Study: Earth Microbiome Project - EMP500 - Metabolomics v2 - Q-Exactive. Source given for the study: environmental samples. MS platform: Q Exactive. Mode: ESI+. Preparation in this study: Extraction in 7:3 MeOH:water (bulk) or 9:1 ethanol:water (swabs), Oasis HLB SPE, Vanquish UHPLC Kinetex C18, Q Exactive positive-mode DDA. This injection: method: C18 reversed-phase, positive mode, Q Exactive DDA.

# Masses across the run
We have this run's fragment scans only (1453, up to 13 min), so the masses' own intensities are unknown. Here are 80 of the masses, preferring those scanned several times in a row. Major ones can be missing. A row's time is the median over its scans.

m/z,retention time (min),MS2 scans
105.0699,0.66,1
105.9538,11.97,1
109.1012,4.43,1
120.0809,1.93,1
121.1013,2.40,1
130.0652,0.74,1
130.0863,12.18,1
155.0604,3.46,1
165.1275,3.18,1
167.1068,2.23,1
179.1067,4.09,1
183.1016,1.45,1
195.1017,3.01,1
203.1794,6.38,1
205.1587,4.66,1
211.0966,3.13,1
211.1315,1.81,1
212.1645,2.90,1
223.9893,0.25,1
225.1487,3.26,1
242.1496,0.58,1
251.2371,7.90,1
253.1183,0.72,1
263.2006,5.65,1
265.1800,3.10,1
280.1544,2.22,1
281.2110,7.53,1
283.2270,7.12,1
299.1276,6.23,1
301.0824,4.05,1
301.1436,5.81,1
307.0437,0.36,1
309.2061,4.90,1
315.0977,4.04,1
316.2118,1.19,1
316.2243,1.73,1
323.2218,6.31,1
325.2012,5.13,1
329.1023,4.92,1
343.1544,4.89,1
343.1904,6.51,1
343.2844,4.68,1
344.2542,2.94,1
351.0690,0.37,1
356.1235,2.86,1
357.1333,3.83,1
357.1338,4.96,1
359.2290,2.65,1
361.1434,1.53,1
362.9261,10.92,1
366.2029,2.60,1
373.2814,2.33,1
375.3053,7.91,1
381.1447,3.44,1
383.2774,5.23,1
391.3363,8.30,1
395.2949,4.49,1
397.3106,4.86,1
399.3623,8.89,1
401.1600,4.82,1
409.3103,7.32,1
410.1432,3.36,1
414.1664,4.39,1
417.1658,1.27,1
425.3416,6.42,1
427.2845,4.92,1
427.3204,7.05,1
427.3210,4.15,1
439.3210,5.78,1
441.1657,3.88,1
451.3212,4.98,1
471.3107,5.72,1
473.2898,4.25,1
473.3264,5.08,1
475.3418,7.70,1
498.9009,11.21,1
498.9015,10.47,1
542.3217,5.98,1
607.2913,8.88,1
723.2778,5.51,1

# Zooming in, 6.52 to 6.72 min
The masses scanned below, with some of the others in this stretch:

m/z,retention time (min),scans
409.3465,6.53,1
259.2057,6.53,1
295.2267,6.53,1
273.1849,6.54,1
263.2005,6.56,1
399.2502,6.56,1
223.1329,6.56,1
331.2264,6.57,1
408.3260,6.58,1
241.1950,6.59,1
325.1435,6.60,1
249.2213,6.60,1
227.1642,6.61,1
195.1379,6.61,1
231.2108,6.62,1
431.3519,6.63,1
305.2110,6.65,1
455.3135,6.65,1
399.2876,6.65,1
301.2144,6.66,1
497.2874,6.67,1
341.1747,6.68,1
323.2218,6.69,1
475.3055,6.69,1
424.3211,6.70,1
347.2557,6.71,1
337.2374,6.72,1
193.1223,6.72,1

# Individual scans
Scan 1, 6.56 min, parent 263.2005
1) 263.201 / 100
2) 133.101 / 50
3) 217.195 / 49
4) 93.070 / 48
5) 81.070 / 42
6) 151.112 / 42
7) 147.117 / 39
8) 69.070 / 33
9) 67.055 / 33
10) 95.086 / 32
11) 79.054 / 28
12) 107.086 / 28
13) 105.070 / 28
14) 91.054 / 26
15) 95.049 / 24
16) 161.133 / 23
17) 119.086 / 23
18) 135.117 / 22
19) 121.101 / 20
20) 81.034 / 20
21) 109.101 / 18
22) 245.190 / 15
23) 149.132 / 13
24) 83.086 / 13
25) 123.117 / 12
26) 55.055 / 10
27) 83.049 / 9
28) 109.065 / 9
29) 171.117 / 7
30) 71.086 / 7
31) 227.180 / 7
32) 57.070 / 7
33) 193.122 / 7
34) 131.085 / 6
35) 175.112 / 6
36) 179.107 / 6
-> The ion is C17H27O2+. Estimated probability 1.00.
Assigned peaks: 55.055 C4H7+; 57.070 C4H9+; 67.055 C5H7+; 69.070 C5H9+; 71.086 C5H11+; 79.054 C6H7+; 81.034 C5H5O+; 81.070 C6H9+; 83.049 C5H7O+; 83.086 C6H11+; 91.054 C7H7+; 93.070 C7H9+; 95.049 C6H7O+; 95.086 C7H11+; 105.070 C8H9+; 107.086 C8H11+; 109.065 C7H9O+; 109.101 C8H13+; 119.086 C9H11+; 123.117 C9H15+; 131.085 C10H11+; 149.132 C11H17+; 151.112 C10H15O+; 161.133 C12H17+; 175.112 C12H15O+ (loss of C5H12O); 179.107 C11H15O2+ (loss of C6H12); 193.122 C12H17O2+ (loss of C5H10); 217.195 C16H25+ (loss of CH2O2); 227.180 C17H23+ (loss of 2 H2O); 245.190 C17H25O+ (loss of H2O); 263.201 precursor

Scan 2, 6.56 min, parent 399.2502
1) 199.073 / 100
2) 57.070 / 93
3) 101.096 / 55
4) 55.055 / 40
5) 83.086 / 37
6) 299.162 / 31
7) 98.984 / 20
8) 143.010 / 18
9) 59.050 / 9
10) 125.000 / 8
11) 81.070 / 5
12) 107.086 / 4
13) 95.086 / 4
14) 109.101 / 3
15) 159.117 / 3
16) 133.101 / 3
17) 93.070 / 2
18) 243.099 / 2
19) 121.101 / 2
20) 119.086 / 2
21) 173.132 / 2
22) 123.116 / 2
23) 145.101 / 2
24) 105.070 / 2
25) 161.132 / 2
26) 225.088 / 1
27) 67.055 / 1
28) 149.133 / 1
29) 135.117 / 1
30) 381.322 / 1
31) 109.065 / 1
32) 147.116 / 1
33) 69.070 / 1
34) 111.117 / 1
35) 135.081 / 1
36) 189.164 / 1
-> Tri(butoxyethyl)phosphate, CCCCOCCOP(=O)(OCCOCCCC)OCCOCCCC; C18H39O7P, [M+H]+. No standard was run. Estimated probability 0.97.
Possible structures for C18H39O7P [M+H]+ (probability): Tri(butoxyethyl)phosphate, CCCCOCCOP(=O)(OCCOCCCC)OCCOCCCC, p=0.97; none of these, p=0.03
Assigned peaks: 55.055 C4H7+; 57.070 C4H9+; 59.050 C3H7O+; 81.070 C6H9+; 83.086 C6H11+; 98.984 H4O4P+; 101.096 C6H13O+; 125.000 C2H6O4P+; 143.010 C2H8O5P+; 199.073 C6H16O5P+; 299.162 C12H28O6P+

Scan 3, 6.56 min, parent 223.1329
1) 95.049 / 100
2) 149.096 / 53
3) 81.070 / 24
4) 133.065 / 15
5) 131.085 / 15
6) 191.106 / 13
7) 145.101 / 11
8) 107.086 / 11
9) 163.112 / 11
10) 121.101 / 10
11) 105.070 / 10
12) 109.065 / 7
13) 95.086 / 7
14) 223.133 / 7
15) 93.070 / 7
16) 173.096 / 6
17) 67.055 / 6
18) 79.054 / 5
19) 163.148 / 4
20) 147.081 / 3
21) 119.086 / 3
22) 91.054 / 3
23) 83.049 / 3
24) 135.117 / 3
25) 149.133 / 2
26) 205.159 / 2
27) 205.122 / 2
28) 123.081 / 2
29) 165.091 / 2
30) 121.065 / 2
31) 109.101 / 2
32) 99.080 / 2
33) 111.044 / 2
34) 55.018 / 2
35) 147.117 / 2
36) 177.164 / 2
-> The ion is C13H19O3+. Estimated probability 1.00.
Assigned peaks: 67.055 C5H7+; 79.054 C6H7+; 81.070 C6H9+; 93.070 C7H9+; 95.049 C6H7O+; 95.086 C7H11+; 105.070 C8H9+; 107.086 C8H11+; 109.065 C7H9O+; 131.085 C10H11+ (loss of C3H8O3); 133.065 C9H9O+ (loss of C4H10O2); 149.096 C10H13O+ (loss of C3H6O2); 163.112 C11H15O+ (loss of C2H4O2); 173.096 C12H13O+; 191.106 C12H15O2+ (loss of CH4O); 223.133 precursor

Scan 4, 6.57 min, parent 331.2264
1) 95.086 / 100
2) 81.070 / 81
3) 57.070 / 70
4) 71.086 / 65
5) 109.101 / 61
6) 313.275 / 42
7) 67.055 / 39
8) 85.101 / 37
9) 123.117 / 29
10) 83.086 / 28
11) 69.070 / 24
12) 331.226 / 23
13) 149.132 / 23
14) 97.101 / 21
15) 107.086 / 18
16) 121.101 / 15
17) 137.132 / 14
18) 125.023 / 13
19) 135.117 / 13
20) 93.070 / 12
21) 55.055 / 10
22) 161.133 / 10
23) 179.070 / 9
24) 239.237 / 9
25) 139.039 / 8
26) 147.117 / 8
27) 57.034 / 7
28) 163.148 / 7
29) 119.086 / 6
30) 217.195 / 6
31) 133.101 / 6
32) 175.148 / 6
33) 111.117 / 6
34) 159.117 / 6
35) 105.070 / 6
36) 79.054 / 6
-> The ion is C21H31O3+. Another ion of the same compound would help confirm this. Estimated probability 0.94.
Assigned peaks: 55.055 C4H7+; 57.034 C3H5O+; 57.070 C4H9+; 67.055 C5H7+; 69.070 C5H9+; 71.086 C5H11+; 79.054 C6H7+; 81.070 C6H9+; 83.086 C6H11+; 85.101 C6H13+; 93.070 C7H9+; 95.086 C7H11+; 97.101 C7H13+; 105.070 C8H9+; 107.086 C8H11+; 109.101 C8H13+; 111.117 C8H15+; 119.086 C9H11+; 123.117 C9H15+; 125.023 C6H5O3+; 137.132 C10H17+; 139.039 C7H7O3+; 149.132 C11H17+; 159.117 C12H15+; 161.133 C12H17+; 163.148 C12H19+; 175.148 C13H19+; 179.070 C10H11O3+; 217.195 C16H25+; 331.226 precursor

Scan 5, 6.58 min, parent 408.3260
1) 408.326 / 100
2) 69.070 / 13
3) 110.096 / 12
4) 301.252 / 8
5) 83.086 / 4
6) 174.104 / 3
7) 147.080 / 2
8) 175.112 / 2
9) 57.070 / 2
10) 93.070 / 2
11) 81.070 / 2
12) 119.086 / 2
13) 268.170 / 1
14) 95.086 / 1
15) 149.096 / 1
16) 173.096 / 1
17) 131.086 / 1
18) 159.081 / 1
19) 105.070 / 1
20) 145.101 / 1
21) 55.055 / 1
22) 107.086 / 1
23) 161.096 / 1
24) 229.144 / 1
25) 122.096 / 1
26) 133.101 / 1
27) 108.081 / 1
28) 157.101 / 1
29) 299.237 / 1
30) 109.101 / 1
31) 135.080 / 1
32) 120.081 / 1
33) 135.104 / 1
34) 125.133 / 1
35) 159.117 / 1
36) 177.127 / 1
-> Tentative composition C28H42NO+. Estimated probability 0.59.
Assigned peaks: 55.055 C4H7+; 57.070 C4H9+; 69.070 C5H9+; 81.070 C6H9+; 83.086 C6H11+; 93.070 C7H9+; 95.086 C7H11+; 105.070 C8H9+; 107.086 C8H11+; 108.081 C7H10N+; 109.101 C8H13+; 110.096 C7H12N+; 119.086 C9H11+; 120.081 C8H10N+; 122.096 C8H12N+; 125.133 C9H17+; 131.086 C10H11+; 135.080 C9H11O+; 147.080 C10H11O+; 149.096 C10H13O+; 157.101 C12H13+; 159.081 C11H11O+; 159.117 C12H15+; 161.096 C11H13O+; 173.096 C12H13O+; 174.104 C12H14O+•; 175.112 C12H15O+; 177.127 C12H17O+; 268.170 C18H22NO+; 299.237 C21H31O+; 301.252 C21H33O+; 408.326 precursor

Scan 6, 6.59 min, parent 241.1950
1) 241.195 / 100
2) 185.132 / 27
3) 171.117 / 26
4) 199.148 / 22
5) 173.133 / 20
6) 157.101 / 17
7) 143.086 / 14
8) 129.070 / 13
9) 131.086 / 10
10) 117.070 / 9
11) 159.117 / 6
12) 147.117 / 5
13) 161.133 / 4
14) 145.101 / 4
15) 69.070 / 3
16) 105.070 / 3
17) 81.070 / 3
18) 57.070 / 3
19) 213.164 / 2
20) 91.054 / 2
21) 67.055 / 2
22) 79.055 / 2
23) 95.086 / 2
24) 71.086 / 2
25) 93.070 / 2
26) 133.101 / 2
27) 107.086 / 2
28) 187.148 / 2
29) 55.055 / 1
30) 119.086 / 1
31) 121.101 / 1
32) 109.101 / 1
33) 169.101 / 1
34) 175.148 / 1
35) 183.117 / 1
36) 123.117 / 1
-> The ion is C18H25+. Estimated probability 0.99.
Assigned peaks: 55.055 C4H7+; 57.070 C4H9+; 67.055 C5H7+; 69.070 C5H9+; 71.086 C5H11+; 79.055 C6H7+; 81.070 C6H9+; 91.054 C7H7+; 93.070 C7H9+; 95.086 C7H11+; 105.070 C8H9+; 107.086 C8H11+; 117.070 C9H9+; 119.086 C9H11+; 129.070 C10H9+; 131.086 C10H11+; 143.086 C11H11+ (loss of C7H14); 157.101 C12H13+ (loss of C6H12); 159.117 C12H15+ (loss of C6H10); 161.133 C12H17+ (loss of C6H8); 171.117 C13H15+ (loss of C5H10); 173.133 C13H17+ (loss of C5H8); 185.132 C14H17+ (loss of C4H8); 187.148 C14H19+ (loss of C4H6); 199.148 C15H19+ (loss of C3H6); 213.164 C16H21+ (loss of C2H4); 241.195 precursor

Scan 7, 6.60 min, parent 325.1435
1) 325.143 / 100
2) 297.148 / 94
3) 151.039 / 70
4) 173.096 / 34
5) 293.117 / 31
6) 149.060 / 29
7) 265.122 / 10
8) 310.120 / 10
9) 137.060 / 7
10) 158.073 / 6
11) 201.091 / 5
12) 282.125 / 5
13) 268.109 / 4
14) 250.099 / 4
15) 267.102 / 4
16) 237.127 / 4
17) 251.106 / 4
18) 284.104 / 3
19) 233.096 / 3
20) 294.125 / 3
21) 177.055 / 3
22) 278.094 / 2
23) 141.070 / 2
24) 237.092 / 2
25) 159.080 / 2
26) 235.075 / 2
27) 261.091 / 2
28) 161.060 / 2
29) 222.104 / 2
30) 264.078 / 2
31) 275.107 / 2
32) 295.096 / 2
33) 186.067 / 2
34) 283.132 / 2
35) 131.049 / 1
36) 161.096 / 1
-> The ion is C20H21O4+. Estimated probability 1.00.
Assigned peaks: 137.060 C8H9O2+; 149.060 C9H9O2+; 151.039 C8H7O3+; 173.096 C12H13O+; 201.091 C13H13O2+; 265.122 C18H17O2+ (loss of C2H4O2); 267.102 C17H15O3+ (loss of C3H6O); 293.117 C19H17O3+ (loss of CH4O); 297.148 C19H21O3+ (loss of CO); 310.120 C19H18O4+•; 325.143 precursor

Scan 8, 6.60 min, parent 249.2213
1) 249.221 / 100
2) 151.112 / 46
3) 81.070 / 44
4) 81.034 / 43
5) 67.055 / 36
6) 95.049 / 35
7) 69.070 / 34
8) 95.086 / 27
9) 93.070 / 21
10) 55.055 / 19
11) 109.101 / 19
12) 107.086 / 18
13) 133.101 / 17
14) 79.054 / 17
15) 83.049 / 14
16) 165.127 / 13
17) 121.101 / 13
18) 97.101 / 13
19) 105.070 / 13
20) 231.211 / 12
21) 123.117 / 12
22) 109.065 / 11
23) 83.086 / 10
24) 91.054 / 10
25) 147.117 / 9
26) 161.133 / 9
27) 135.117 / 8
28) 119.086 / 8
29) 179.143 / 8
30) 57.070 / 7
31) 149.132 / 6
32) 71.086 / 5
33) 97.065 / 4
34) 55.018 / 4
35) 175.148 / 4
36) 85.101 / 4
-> The ion is C17H29O+. Estimated probability 1.00.
Assigned peaks: 55.018 C3H3O+; 55.055 C4H7+; 57.070 C4H9+; 67.055 C5H7+; 69.070 C5H9+; 71.086 C5H11+; 79.054 C6H7+; 81.034 C5H5O+; 81.070 C6H9+; 83.049 C5H7O+; 83.086 C6H11+; 85.101 C6H13+; 91.054 C7H7+; 93.070 C7H9+; 95.049 C6H7O+; 95.086 C7H11+; 97.065 C6H9O+; 97.101 C7H13+; 105.070 C8H9+; 107.086 C8H11+; 109.065 C7H9O+; 109.101 C8H13+; 119.086 C9H11+; 123.117 C9H15+; 149.132 C11H17+; 151.112 C10H15O+ (loss of C7H14); 161.133 C12H17+ (loss of C5H12O); 165.127 C11H17O+ (loss of C6H12); 175.148 C13H19+ (loss of C4H10O); 179.143 C12H19O+ (loss of C5H10); 231.211 C17H27+ (loss of H2O); 249.221 precursor

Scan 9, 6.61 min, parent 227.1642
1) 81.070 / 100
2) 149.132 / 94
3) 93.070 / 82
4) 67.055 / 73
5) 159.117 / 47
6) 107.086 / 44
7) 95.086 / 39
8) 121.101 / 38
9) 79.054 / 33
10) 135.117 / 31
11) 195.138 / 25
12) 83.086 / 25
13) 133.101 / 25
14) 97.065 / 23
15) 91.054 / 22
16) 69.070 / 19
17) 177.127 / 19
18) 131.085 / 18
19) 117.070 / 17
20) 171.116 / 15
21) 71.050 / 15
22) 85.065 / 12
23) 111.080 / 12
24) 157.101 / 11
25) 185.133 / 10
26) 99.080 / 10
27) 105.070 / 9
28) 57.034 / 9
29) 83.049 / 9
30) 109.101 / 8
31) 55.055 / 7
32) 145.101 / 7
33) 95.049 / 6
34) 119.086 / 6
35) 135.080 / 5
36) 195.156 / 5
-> Ion C13H23O3+, likely [M+H]+ of C13H22O3; structure open. Estimated probability 0.78.
Assigned peaks: 55.055 C4H7+; 57.034 C3H5O+; 67.055 C5H7+; 69.070 C5H9+; 71.050 C4H7O+; 79.054 C6H7+; 81.070 C6H9+; 83.049 C5H7O+; 83.086 C6H11+; 85.065 C5H9O+; 91.054 C7H7+; 93.070 C7H9+; 95.049 C6H7O+; 95.086 C7H11+; 97.065 C6H9O+; 99.080 C6H11O+; 105.070 C8H9+; 107.086 C8H11+; 109.101 C8H13+; 111.080 C7H11O+; 117.070 C9H9+; 119.086 C9H11+; 131.085 C10H11+; 149.132 C11H17+ (loss of C2H6O3); 157.101 C12H13+; 159.117 C12H15+; 177.127 C12H17O+; 195.138 C12H19O2+ (loss of CH4O)

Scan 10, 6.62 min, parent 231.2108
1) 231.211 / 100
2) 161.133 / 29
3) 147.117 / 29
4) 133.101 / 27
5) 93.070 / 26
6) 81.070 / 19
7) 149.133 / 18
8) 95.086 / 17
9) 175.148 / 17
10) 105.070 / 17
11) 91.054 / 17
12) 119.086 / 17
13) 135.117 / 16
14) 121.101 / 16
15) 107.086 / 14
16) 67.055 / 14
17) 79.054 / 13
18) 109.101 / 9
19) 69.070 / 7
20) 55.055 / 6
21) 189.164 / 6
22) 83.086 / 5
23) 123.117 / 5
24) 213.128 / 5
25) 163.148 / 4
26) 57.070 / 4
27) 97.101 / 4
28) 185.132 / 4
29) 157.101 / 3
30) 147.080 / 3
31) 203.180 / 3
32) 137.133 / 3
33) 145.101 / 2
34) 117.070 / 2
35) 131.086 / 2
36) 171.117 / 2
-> The ion is C17H27+. Estimated probability 1.00.
Assigned peaks: 55.055 C4H7+; 57.070 C4H9+; 67.055 C5H7+; 69.070 C5H9+; 79.054 C6H7+; 81.070 C6H9+; 83.086 C6H11+; 91.054 C7H7+; 93.070 C7H9+; 95.086 C7H11+; 97.101 C7H13+; 105.070 C8H9+; 107.086 C8H11+; 109.101 C8H13+; 117.070 C9H9+; 119.086 C9H11+; 123.117 C9H15+; 131.086 C10H11+; 137.133 C10H17+ (loss of C7H10); 149.133 C11H17+ (loss of C6H10); 161.133 C12H17+ (loss of C5H10); 163.148 C12H19+ (loss of C5H8); 175.148 C13H19+ (loss of C4H8); 189.164 C14H21+ (loss of C3H6); 203.180 C15H23+ (loss of C2H4); 231.211 precursor

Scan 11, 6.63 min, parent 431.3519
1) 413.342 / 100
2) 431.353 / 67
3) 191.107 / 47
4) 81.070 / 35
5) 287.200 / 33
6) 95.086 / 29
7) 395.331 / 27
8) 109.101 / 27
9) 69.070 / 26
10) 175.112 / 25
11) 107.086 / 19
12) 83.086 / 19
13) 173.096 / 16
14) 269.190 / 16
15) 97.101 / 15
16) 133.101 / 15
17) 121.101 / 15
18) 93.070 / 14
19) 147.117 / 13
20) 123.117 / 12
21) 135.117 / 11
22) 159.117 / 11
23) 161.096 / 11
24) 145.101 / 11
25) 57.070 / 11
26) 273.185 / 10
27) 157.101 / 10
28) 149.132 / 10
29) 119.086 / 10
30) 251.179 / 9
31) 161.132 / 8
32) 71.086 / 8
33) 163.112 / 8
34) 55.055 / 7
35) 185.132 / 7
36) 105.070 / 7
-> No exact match. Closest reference: cholestan-6-oxo-3,5-diol (LMST01010126), CC(C)CCCC(C)C1CCC2C3CC(=O)C4(O)CC(O)CCC4(C)C3CCC12C ([M+H-H2O]+ 401.3414), shifted by +30.0106 (+CH2O). That gives C28H47O3+. Treat the relationship as a lead only.
Assigned peaks: 55.055 C4H7+; 57.070 C4H9+; 69.070 C5H9+; 71.086 C5H11+; 81.070 C6H9+; 83.086 C6H11+; 93.070 C7H9+; 95.086 C7H11+; 97.101 C7H13+; 105.070 C8H9+; 107.086 C8H11+; 109.101 C8H13+; 119.086 C9H11+; 123.117 C9H15+; 149.132 C11H17+; 157.101 C12H13+; 159.117 C12H15+; 161.096 C11H13O+; 161.132 C12H17+; 163.112 C11H15O+; 173.096 C12H13O+; 175.112 C12H15O+; 185.132 C14H17+; 287.200 C19H27O2+; 395.331 C28H43O+ (loss of 2 H2O); 413.342 C28H45O2+ (loss of H2O); 431.353 precursor

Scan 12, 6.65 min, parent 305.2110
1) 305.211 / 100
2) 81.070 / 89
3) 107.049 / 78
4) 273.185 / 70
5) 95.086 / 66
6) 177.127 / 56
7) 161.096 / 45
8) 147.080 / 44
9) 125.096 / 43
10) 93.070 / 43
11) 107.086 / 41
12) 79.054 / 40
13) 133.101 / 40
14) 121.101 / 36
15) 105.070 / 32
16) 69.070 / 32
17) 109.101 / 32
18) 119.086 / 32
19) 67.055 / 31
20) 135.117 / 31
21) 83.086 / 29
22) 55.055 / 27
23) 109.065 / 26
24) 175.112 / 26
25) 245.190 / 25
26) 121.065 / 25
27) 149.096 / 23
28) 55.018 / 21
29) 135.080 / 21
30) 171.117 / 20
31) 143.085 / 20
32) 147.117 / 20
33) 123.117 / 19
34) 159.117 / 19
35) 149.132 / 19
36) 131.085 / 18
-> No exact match. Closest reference: FA 18:4;O ([M+H-H2O]+ 275.2006), shifted by +30.0106 (+CH2O). That gives C19H29O3+. The scaffold is a hypothesis.
Assigned peaks: 55.018 C3H3O+; 55.055 C4H7+; 67.055 C5H7+; 69.070 C5H9+; 79.054 C6H7+; 81.070 C6H9+; 83.086 C6H11+; 93.070 C7H9+; 95.086 C7H11+; 105.070 C8H9+; 107.049 C7H7O+; 107.086 C8H11+; 109.065 C7H9O+; 109.101 C8H13+; 119.086 C9H11+; 121.065 C8H9O+; 123.117 C9H15+; 125.096 C8H13O+; 131.085 C10H11+; 135.080 C9H11O+; 143.085 C11H11+; 147.080 C10H11O+; 149.096 C10H13O+; 159.117 C12H15+; 161.096 C11H13O+; 171.117 C13H15+; 175.112 C12H15O+; 177.127 C12H17O+; 305.211 precursor

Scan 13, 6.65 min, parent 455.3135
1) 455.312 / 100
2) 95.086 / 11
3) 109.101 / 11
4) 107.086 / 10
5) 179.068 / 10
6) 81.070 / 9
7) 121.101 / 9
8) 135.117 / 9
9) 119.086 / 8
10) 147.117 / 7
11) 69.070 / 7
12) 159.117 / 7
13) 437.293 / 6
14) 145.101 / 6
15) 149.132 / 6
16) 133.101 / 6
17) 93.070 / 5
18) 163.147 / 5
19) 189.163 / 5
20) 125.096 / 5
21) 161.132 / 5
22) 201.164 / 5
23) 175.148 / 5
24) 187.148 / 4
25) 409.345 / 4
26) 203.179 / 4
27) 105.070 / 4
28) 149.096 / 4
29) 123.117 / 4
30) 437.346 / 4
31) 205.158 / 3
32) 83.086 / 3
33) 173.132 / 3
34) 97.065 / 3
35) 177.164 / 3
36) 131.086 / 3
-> Low-mass fragments fit 173.132 C13H17+, 159.117 C12H15+, 149.132 C11H17+, 131.086 C10H11+, 125.096 C8H13O+, 123.117 C9H15+, 119.086 C9H11+, 109.101 C8H13+, 107.086 C8H11+, 105.070 C8H9+, 97.065 C6H9O+, 95.086 C7H11+, 93.070 C7H9+, 83.086 C6H11+, 81.070 C6H9+, 69.070 C5H9+. Formula candidates: C22H48O7P+ 0.32; C27H44NaO4+ 0.09. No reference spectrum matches.

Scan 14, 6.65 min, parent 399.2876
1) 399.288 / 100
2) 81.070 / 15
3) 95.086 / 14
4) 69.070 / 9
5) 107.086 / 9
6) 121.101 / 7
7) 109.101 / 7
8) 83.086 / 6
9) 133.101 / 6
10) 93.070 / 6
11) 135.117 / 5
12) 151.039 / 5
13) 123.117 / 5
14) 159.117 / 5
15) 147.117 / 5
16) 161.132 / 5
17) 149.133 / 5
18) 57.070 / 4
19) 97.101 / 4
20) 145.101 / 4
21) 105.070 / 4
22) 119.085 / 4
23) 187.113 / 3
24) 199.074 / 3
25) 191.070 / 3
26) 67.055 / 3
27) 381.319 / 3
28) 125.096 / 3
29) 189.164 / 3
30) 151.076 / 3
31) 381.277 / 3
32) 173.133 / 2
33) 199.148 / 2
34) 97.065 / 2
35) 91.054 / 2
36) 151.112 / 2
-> Tentatively Lithocholic acid, CC(CCC(=O)O)C1CCC2C3CCC4CC(O)CCC4(C)C3CCC12C or a related isomer (C24H40O3, [M+Na]+). Estimated probability 0.70.
Possible structures for C24H40O3 [M+Na]+ (probability): Lithocholic acid, CC(CCC(=O)O)C1CCC2C3CCC4CC(O)CCC4(C)C3CCC12C, p=0.14; 7alpha-Hydroxy-5beta-cholan-24-oic Acid, CC(CCC(=O)O)C1CCC2C3C(O)CC4CCCCC4(C)C3CCC12C, p=0.09; 12beta-Hydroxy-5beta-cholan-24-oic Acid, CC(CCC(=O)O)C1CCC2C3CCC4CCCCC4(C)C3CC(O)C12C, p=0.04; COC(=O)CC(C)C1CCC2C3CCC4CC(O)CCC4(C)C3CCC12C, p=0.04; CC(CCC(=O)O)C1CCC2C3CC(O)C4CCCCC4(C)C3CCC12C, p=0.03; none of these, p=0.66
Assigned peaks: 57.070 C4H9+; 67.055 C5H7+; 69.070 C5H9+; 81.070 C6H9+; 83.086 C6H11+; 91.054 C7H7+; 93.070 C7H9+; 95.086 C7H11+; 97.065 C6H9O+; 97.101 C7H13+; 105.070 C8H9+; 107.086 C8H11+; 109.101 C8H13+; 119.085 C9H11+; 123.117 C9H15+; 125.096 C8H13O+; 149.133 C11H17+; 151.039 C8H7O3+; 151.076 C9H11O2+; 151.112 C10H15O+; 159.117 C12H15+; 161.132 C12H17+; 173.133 C13H17+; 187.113 C13H15O+; 189.164 C14H21+; 199.074 C11H12NaO2+; 199.148 C15H19+; 381.277 C24H38NaO2+ (loss of H2O); 399.288 precursor

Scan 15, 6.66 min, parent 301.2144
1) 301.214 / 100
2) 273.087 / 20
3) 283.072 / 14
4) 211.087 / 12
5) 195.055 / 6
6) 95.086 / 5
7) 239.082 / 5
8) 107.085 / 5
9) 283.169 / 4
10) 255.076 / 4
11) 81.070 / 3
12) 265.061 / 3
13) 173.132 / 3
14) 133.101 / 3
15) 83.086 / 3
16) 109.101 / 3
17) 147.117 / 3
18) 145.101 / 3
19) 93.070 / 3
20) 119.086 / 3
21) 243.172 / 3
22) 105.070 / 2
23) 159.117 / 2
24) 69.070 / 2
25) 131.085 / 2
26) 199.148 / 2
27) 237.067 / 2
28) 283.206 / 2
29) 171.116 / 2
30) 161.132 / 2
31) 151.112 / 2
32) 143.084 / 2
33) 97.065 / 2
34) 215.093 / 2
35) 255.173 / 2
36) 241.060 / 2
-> Low-mass fragments fit 173.132 C13H17+, 171.116 C13H15+, 161.132 C12H17+, 159.117 C12H15+, 151.112 C10H15O+, 131.085 C10H11+, 119.086 C9H11+, 109.101 C8H13+, 107.085 C8H11+, 105.070 C8H9+, 97.065 C6H9O+, 95.086 C7H11+, 93.070 C7H9+, 83.086 C6H11+, 81.070 C6H9+, 69.070 C5H9+. No formula scored well. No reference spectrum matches.

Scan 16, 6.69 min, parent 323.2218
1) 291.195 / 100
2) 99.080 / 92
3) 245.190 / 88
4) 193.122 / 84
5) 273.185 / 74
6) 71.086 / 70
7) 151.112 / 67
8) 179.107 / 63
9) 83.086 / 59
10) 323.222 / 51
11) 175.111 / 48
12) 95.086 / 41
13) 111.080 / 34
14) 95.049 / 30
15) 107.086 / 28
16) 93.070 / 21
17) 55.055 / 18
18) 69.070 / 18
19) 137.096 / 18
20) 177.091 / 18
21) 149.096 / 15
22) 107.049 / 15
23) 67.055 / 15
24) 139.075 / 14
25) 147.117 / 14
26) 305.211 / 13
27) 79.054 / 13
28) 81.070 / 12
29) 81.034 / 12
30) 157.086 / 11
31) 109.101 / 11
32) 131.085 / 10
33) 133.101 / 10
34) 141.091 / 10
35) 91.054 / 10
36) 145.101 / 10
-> A weak lead: FA 18:4;O2 methyl ester, C19H30O4, [M+H]+. Estimated probability 0.51.
Assigned peaks: 55.055 C4H7+; 67.055 C5H7+; 69.070 C5H9+; 71.086 C5H11+; 79.054 C6H7+; 81.034 C5H5O+; 81.070 C6H9+; 83.086 C6H11+; 91.054 C7H7+; 93.070 C7H9+; 95.049 C6H7O+; 95.086 C7H11+; 99.080 C6H11O+; 107.049 C7H7O+; 107.086 C8H11+; 109.101 C8H13+; 111.080 C7H11O+; 131.085 C10H11+; 137.096 C9H13O+; 139.075 C8H11O2+; 141.091 C8H13O2+; 149.096 C10H13O+; 151.112 C10H15O+; 157.086 C8H13O3+; 175.111 C12H15O+; 177.091 C11H13O2+; 179.107 C11H15O2+; 193.122 C12H17O2+; 245.190 C17H25O+ (loss of C2H6O3); 273.185 C18H25O2+; 291.195 C18H27O3+ (loss of CH4O); 305.211 C19H29O3+ (loss of H2O); 323.222 precursor

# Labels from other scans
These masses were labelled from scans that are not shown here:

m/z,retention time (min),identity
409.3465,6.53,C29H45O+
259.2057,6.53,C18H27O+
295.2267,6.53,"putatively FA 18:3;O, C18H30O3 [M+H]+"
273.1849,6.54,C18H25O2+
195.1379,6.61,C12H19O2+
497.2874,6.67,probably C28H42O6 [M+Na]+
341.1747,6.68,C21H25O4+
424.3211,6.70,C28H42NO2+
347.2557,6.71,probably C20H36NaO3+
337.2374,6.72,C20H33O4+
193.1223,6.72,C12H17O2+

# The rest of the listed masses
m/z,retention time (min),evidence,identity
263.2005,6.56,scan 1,C17H27O2+
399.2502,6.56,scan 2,"Tri(butoxyethyl)phosphate, C18H39O7P [M+H]+, usually a lab contaminant"
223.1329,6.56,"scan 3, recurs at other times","C13H19O3+ (perhaps background, or a peak's tail)"
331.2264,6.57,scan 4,probably C21H31O3+
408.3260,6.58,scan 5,tentatively C28H42NO+
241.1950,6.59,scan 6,C18H25+
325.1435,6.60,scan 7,C20H21O4+
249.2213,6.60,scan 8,C17H29O+
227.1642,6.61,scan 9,probably C13H22O3 [M+H]+
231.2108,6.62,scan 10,C17H27+
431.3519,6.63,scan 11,C28H47O3+
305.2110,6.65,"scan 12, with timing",probably [M+H-H2O]+ of the molecule that gives 323.2218 (tentatively FA 18:4;O2 methyl ester)
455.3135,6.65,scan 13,unlabelled
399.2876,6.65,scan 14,"tentatively Lithocholic acid or an isomer, C24H40O3 [M+Na]+"
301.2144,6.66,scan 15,unlabelled
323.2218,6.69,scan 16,"tentatively FA 18:4;O2 methyl ester, C19H30O4 [M+H]+"
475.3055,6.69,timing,probably [M+H]+ of the molecule that gives 497.2874 (C28H42O6)

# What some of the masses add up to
- At 6.67 min, 2 masses probably come from one molecule, C28H42O6: 497.2874 [M+Na]+ and 475.3055 [M+H]+.
- At 6.69 min, 2 masses probably come from one molecule, tentatively FA 18:4;O2 methyl ester (C19H30O4): 323.2218 [M+H]+ and 305.2110 [M+H-H2O]+.